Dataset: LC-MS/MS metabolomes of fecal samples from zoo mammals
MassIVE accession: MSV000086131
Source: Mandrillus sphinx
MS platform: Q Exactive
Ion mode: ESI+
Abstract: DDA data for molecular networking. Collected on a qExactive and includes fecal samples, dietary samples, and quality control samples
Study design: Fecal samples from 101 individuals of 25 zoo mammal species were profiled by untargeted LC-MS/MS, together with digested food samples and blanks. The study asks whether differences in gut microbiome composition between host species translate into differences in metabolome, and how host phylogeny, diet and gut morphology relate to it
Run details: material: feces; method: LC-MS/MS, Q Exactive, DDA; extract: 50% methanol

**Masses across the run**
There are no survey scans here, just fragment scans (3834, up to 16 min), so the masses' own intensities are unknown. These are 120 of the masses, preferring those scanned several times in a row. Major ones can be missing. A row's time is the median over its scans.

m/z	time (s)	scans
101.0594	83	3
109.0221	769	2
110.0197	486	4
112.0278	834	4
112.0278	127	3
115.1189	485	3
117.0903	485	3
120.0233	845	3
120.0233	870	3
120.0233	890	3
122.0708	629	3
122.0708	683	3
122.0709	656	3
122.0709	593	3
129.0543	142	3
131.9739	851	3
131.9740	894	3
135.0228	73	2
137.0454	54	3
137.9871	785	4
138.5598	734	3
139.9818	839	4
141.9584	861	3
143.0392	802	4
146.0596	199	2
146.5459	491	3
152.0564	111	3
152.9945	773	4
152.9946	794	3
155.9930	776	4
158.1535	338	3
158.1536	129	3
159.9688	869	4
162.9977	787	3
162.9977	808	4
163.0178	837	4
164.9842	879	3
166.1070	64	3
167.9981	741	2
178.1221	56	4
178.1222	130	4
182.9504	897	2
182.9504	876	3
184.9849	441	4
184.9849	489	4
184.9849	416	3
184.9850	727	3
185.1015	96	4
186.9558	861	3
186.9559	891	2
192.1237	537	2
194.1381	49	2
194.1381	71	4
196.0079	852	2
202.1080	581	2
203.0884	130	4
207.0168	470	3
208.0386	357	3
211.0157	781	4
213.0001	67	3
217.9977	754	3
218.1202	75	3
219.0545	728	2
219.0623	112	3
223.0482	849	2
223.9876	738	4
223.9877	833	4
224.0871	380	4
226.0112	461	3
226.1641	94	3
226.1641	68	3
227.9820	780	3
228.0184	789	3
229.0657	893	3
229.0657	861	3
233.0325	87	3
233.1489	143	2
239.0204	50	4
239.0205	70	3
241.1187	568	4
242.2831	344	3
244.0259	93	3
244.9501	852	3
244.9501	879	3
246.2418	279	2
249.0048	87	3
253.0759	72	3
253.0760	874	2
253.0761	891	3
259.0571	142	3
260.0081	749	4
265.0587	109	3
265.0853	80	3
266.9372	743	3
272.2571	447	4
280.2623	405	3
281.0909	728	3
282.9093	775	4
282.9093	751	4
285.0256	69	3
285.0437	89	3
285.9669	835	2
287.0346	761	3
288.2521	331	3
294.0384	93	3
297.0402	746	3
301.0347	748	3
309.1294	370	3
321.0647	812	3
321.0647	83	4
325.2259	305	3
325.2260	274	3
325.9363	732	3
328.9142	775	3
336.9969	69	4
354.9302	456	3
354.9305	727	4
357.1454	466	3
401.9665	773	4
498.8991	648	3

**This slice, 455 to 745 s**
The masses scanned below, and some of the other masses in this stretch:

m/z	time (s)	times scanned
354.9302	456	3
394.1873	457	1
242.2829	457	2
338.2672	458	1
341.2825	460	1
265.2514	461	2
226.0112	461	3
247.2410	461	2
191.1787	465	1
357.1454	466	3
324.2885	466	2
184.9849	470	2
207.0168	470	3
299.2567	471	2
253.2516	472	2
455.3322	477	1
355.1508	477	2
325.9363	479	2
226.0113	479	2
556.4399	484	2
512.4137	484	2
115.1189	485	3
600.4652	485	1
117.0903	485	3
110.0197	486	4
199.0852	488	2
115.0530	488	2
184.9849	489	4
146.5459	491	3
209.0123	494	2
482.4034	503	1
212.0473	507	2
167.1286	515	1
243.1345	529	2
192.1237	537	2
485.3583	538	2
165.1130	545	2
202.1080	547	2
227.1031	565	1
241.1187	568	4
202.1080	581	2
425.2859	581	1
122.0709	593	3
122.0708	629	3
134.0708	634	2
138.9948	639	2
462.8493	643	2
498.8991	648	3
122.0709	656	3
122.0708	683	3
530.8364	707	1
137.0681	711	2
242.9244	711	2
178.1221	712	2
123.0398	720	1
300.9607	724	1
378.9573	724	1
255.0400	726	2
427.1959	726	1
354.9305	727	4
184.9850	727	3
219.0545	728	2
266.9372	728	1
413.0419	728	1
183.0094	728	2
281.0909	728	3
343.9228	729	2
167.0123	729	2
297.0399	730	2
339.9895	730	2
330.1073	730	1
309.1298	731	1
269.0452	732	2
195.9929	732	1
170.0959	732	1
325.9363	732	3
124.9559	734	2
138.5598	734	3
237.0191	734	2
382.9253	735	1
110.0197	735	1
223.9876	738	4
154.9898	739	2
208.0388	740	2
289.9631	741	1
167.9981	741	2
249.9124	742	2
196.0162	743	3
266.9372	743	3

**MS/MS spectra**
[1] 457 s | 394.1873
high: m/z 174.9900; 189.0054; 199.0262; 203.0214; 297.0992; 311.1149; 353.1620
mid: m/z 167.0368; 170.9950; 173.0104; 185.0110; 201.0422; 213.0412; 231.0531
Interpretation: Ranked ion formulas (unconfirmed): C20H29ClN3O3+, score 0.19. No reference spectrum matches.

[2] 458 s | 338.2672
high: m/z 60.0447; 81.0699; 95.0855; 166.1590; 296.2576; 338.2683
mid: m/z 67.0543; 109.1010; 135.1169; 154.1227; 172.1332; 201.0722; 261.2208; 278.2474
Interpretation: Composition C20H36NO3+; not identified further.
Peak assignments: 60.0447 C2H6NO+ | 67.0543 C5H7+ | 81.0699 C6H9+ | 95.0855 C7H11+ | 109.1010 C8H13+ | 135.1169 C10H15+ | 154.1227 C9H16NO+ | 166.1590 C11H20N+ | 172.1332 C9H18NO2+ | 261.2208 C18H29O+ | 278.2474 C18H32NO+ | 296.2576 C18H34NO2+ | 338.2683 C20H36NO3+ precursor

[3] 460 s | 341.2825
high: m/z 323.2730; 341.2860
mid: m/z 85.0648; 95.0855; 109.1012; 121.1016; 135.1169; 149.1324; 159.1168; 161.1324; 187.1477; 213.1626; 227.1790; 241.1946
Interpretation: [M+H-2H2O]+ of Lithocholic acid (C24H40O3); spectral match. CC(CCC(=O)O)C1CCC2C3CCC4CC(O)CCC4(C)C3CCC12C.
Peak assignments: 85.0648 C5H9O+ | 95.0855 C7H11+ | 109.1012 C8H13+ | 121.1016 C9H13+ | 135.1169 C10H15+ | 149.1324 C11H17+ | 159.1168 C12H15+ | 161.1324 C12H17+ | 187.1477 C14H19+ | 227.1790 C17H23+ | 241.1946 C18H25+ | 323.2730 C24H35+ | 341.2860 C24H37O+ precursor

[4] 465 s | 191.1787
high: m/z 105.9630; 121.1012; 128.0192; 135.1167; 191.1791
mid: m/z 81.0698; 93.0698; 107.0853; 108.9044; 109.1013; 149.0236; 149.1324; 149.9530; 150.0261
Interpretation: Composition C14H23+; not identified further. This scan alone may not settle the call.

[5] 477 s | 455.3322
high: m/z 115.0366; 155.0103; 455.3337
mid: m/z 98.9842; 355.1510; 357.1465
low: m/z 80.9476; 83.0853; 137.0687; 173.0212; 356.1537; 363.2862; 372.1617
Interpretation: Ion C24H48NaO6+, likely [M+Na]+ of C24H48O6; structure open. Class: Fatty Acyls.
Peak assignments: 115.0366 C3H8NaO3+ | 363.2862 C21H40NaO3+ | 455.3337 C24H48NaO6+ precursor

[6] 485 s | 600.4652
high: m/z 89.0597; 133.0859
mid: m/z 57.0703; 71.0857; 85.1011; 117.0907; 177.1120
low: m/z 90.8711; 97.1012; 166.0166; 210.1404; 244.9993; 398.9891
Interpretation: Neutral formula C30H62O10 ([M+NH4]+); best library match Polidocanol, SMILES CCCCCCCCCCCCOCCOCCOCCOCCOCCOCCOCCOCCOCCO. The spectrum does not place double bonds or branches.
Peak assignments: 57.0703 C4H9+ | 71.0857 C5H11+ | 85.1011 C6H13+ | 89.0597 C4H9O2+ | 117.0907 C6H13O2+ | 133.0859 C6H13O3+ | 177.1120 C8H17O4+

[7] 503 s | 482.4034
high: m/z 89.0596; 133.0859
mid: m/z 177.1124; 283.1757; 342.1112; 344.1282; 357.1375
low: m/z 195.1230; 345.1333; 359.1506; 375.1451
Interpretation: Ion C25H56NO7+, likely [M+NH4]+ of C25H52O7; structure open. Class: Organooxygen compounds.
Candidates for C25H52O7 [M+NH4]+, with the chance of each: 28% CCCCCCCCCCCCCOCCOCCOCCOCCOCCOCCO | 6% CCCCCCCCCCCC(C)OCCOCCOCCOCCOCCOCCO (in silico) | 66% not listed
Peak assignments: 283.1757 C12H27O7+

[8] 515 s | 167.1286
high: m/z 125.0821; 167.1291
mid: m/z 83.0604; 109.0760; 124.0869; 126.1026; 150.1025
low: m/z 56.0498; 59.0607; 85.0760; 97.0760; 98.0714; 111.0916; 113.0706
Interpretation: Ion C8H15N4+, likely [M+H]+ of C8H14N4; structure open.
Peak assignments: 59.0607 C2H7N2+ | 83.0604 C4H7N2+ | 109.0760 C6H9N2+ | 111.0916 C6H11N2+ | 124.0869 C6H10N3+ | 125.0821 C5H9N4+ | 126.1026 C6H12N3+ | 150.1025 C8H12N3+ | 167.1291 C8H15N4+ precursor

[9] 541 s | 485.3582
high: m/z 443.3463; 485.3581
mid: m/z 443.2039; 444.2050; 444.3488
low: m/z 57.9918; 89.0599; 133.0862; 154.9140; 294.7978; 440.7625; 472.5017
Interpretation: Low-mass fragments fit 133.0862 C6H13O3+, 89.0599 C4H9O2+. Formula: undetermined. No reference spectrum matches.

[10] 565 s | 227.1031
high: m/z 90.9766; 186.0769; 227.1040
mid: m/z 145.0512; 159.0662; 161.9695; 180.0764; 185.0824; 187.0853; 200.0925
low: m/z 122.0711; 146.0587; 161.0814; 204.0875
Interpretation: Low-mass fragments fit 159.0662 C8H7N4+, 145.0512 C7H5N4+. Formula: undetermined. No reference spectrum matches.

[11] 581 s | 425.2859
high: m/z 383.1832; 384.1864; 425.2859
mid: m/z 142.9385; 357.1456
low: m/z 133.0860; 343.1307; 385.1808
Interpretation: Best ion formula, uncertain: C22H42NaO6+. Much of the strong signal is not assigned to this ion.

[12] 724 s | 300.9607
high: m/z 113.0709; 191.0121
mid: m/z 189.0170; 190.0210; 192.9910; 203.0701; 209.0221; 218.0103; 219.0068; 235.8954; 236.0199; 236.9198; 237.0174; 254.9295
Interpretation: Likely iron adduct ion: FeC7H10O8Na+.

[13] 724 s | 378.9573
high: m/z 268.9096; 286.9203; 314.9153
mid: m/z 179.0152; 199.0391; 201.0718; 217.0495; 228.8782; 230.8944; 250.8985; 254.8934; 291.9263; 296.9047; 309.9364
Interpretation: Reads as inorganic or metal-containing ion.

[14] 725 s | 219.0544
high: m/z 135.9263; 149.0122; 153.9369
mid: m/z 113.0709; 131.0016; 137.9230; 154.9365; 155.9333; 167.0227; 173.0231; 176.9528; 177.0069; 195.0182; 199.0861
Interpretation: Low-mass fragments fit 113.0709 C5H9N2O+. Formula: undetermined. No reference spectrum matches.

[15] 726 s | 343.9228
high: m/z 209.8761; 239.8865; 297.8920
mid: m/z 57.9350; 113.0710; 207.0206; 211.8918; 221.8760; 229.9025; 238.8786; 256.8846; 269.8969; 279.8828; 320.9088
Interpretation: Reads as inorganic or metal-containing ion.

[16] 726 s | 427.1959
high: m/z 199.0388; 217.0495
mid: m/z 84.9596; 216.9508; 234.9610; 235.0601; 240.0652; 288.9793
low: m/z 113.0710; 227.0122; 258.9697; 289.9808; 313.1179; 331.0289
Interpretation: Ranked ion formulas (unconfirmed): C22H27N4O5+, score 0.20. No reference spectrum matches.

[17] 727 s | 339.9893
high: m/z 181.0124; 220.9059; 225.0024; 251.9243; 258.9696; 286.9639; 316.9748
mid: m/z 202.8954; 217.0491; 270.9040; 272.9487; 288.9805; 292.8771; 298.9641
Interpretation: Reads as inorganic or metal-containing ion.

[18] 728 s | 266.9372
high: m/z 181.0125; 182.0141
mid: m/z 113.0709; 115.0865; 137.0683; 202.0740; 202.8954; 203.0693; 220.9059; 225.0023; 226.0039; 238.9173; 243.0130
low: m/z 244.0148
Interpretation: Reads as inorganic or metal-containing ion. This scan alone may not settle the call.

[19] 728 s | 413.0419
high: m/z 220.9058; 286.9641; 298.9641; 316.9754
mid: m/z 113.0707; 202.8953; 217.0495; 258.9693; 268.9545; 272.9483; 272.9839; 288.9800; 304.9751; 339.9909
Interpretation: Reads as inorganic or metal-containing ion.

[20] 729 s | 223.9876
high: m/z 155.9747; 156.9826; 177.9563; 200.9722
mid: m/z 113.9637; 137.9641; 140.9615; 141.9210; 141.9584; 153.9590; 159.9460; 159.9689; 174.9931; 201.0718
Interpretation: Reads as inorganic or metal-containing ion.

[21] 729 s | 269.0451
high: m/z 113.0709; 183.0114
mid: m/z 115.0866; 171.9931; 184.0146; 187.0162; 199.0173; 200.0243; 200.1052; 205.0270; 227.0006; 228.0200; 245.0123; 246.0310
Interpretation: Low-mass fragments fit 115.0866 C5H11N2O+, 113.0709 C5H9N2O+. Formula: undetermined. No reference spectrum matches.

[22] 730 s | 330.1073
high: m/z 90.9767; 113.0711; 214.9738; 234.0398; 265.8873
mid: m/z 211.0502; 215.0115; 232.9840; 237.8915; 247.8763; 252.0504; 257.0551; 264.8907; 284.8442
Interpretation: Low-mass fragments fit 113.0711 C5H9N2O+. Formula: undetermined. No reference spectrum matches.

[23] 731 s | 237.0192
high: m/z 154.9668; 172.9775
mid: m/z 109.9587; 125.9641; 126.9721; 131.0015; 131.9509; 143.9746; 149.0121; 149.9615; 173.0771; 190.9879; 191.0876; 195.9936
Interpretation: Reads as inorganic or metal-containing ion.

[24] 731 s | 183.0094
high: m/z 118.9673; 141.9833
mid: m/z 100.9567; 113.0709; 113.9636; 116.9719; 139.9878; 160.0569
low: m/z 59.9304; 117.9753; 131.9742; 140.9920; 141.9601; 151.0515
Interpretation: Reads as inorganic or metal-containing ion.

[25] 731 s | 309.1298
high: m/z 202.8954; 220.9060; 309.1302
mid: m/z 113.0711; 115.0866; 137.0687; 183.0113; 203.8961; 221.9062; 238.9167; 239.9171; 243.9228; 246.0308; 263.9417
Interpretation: Low-mass fragments fit 115.0866 C5H11N2O+, 113.0711 C5H9N2O+. Formula: undetermined. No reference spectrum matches.

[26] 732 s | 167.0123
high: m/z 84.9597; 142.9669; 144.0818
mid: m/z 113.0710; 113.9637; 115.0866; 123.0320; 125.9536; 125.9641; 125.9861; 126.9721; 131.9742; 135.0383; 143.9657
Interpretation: Likely calcium adduct ion: CaC5H7N2O2+.

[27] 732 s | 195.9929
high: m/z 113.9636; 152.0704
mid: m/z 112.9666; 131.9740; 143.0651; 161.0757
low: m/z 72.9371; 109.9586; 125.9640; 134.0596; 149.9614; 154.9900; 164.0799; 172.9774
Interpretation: Reads as inorganic or metal-containing ion. This scan alone may not settle the call.

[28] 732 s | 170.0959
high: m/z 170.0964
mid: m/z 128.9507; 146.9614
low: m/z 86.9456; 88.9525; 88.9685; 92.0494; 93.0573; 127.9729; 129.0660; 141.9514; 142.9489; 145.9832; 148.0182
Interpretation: Reads as inorganic or metal-containing ion.

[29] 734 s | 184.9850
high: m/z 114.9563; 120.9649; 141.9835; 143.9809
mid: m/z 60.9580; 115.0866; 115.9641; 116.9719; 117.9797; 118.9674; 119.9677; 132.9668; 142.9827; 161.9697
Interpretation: Reads as inorganic or metal-containing ion.

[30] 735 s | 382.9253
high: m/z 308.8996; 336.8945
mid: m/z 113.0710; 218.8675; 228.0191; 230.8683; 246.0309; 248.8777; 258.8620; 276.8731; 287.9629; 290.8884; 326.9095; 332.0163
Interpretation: Reads as inorganic or metal-containing ion.

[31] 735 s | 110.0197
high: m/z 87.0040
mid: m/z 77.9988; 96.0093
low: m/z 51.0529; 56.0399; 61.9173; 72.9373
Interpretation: Reads as inorganic or metal-containing ion.

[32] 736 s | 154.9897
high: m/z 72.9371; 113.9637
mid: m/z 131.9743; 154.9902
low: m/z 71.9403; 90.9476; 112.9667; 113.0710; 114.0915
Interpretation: Reads as inorganic or metal-containing ion.

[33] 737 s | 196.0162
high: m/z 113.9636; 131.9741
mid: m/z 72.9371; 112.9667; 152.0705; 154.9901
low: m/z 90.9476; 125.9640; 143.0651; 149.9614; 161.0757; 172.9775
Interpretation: Likely iron adduct ion: FeC6H10N3O+.

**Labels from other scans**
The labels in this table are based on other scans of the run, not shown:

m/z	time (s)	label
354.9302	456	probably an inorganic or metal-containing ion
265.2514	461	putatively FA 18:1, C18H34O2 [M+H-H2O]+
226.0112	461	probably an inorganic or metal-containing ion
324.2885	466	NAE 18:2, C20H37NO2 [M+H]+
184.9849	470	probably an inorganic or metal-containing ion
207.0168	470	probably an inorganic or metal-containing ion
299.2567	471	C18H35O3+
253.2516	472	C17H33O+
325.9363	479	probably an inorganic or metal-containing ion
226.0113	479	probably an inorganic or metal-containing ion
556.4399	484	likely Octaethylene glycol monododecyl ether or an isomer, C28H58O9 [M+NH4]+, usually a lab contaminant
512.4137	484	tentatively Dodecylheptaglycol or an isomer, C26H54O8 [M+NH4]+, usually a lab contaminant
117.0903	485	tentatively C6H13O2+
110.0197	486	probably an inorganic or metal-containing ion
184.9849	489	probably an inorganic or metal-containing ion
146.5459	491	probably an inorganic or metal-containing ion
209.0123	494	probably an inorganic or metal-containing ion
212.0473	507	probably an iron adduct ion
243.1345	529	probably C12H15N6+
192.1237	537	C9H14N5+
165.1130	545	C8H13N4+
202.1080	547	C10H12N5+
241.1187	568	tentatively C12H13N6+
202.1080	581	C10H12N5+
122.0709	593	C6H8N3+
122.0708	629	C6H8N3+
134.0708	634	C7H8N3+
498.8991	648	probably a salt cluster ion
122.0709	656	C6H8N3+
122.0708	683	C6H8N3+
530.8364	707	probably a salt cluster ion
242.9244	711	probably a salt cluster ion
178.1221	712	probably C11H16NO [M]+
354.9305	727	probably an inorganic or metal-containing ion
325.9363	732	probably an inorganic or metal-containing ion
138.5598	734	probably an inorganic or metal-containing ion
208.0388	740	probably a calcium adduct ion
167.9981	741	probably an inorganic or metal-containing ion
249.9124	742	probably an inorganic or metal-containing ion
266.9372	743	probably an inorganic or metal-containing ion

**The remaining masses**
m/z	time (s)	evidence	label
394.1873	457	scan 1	not assigned
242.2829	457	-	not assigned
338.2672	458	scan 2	C20H36NO3+
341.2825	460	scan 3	putatively Lithocholic acid, C24H40O3 [M+H-2H2O]+
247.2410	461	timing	probably [M+H-2H2O]+ of the molecule that gives 265.2514 (putatively FA 18:1)
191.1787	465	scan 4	probably C14H23+
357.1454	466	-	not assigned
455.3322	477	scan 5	probably C24H48O6 [M+Na]+
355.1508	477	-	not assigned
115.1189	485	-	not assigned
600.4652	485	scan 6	putatively Polidocanol or an isomer, C30H62O10 [M+NH4]+, usually a lab contaminant
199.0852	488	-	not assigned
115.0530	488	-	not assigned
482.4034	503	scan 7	probably C25H52O7 [M+NH4]+
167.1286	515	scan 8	probably C8H14N4 [M+H]+
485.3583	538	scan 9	not assigned
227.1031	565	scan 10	not assigned
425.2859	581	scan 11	tentatively C22H42NaO6+ (the spectrum may be mixed)
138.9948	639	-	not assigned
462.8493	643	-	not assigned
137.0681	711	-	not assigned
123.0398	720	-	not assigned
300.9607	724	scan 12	probably an iron adduct ion
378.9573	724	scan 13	probably an inorganic or metal-containing ion
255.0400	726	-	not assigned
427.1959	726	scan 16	not assigned
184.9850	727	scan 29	probably an inorganic or metal-containing ion
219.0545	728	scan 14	not assigned
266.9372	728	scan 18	probably an inorganic or metal-containing ion
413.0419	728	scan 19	probably an inorganic or metal-containing ion
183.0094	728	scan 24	probably an inorganic or metal-containing ion
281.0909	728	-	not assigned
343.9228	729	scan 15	probably an inorganic or metal-containing ion
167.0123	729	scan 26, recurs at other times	probably a calcium adduct ion (perhaps background, or a peak's tail)
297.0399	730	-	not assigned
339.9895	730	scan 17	probably an inorganic or metal-containing ion
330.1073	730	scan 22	not assigned
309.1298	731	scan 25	not assigned
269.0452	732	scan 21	not assigned
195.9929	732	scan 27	probably an inorganic or metal-containing ion
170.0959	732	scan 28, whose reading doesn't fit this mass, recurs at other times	not assigned (perhaps background, or a peak's tail)
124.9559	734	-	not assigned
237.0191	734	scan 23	probably an inorganic or metal-containing ion
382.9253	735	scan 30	probably an inorganic or metal-containing ion
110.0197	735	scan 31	probably an inorganic or metal-containing ion
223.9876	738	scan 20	probably an inorganic or metal-containing ion
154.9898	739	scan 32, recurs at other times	probably an inorganic or metal-containing ion (perhaps background, or a peak's tail)
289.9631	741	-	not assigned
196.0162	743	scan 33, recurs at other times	probably an iron adduct ion (perhaps background, or a peak's tail)

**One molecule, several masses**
- At 461 s, 2 masses probably come from one molecule, putatively FA 18:1 (C18H34O2): 265.2514 [M+H-H2O]+ and 247.2410 [M+H-2H2O]+.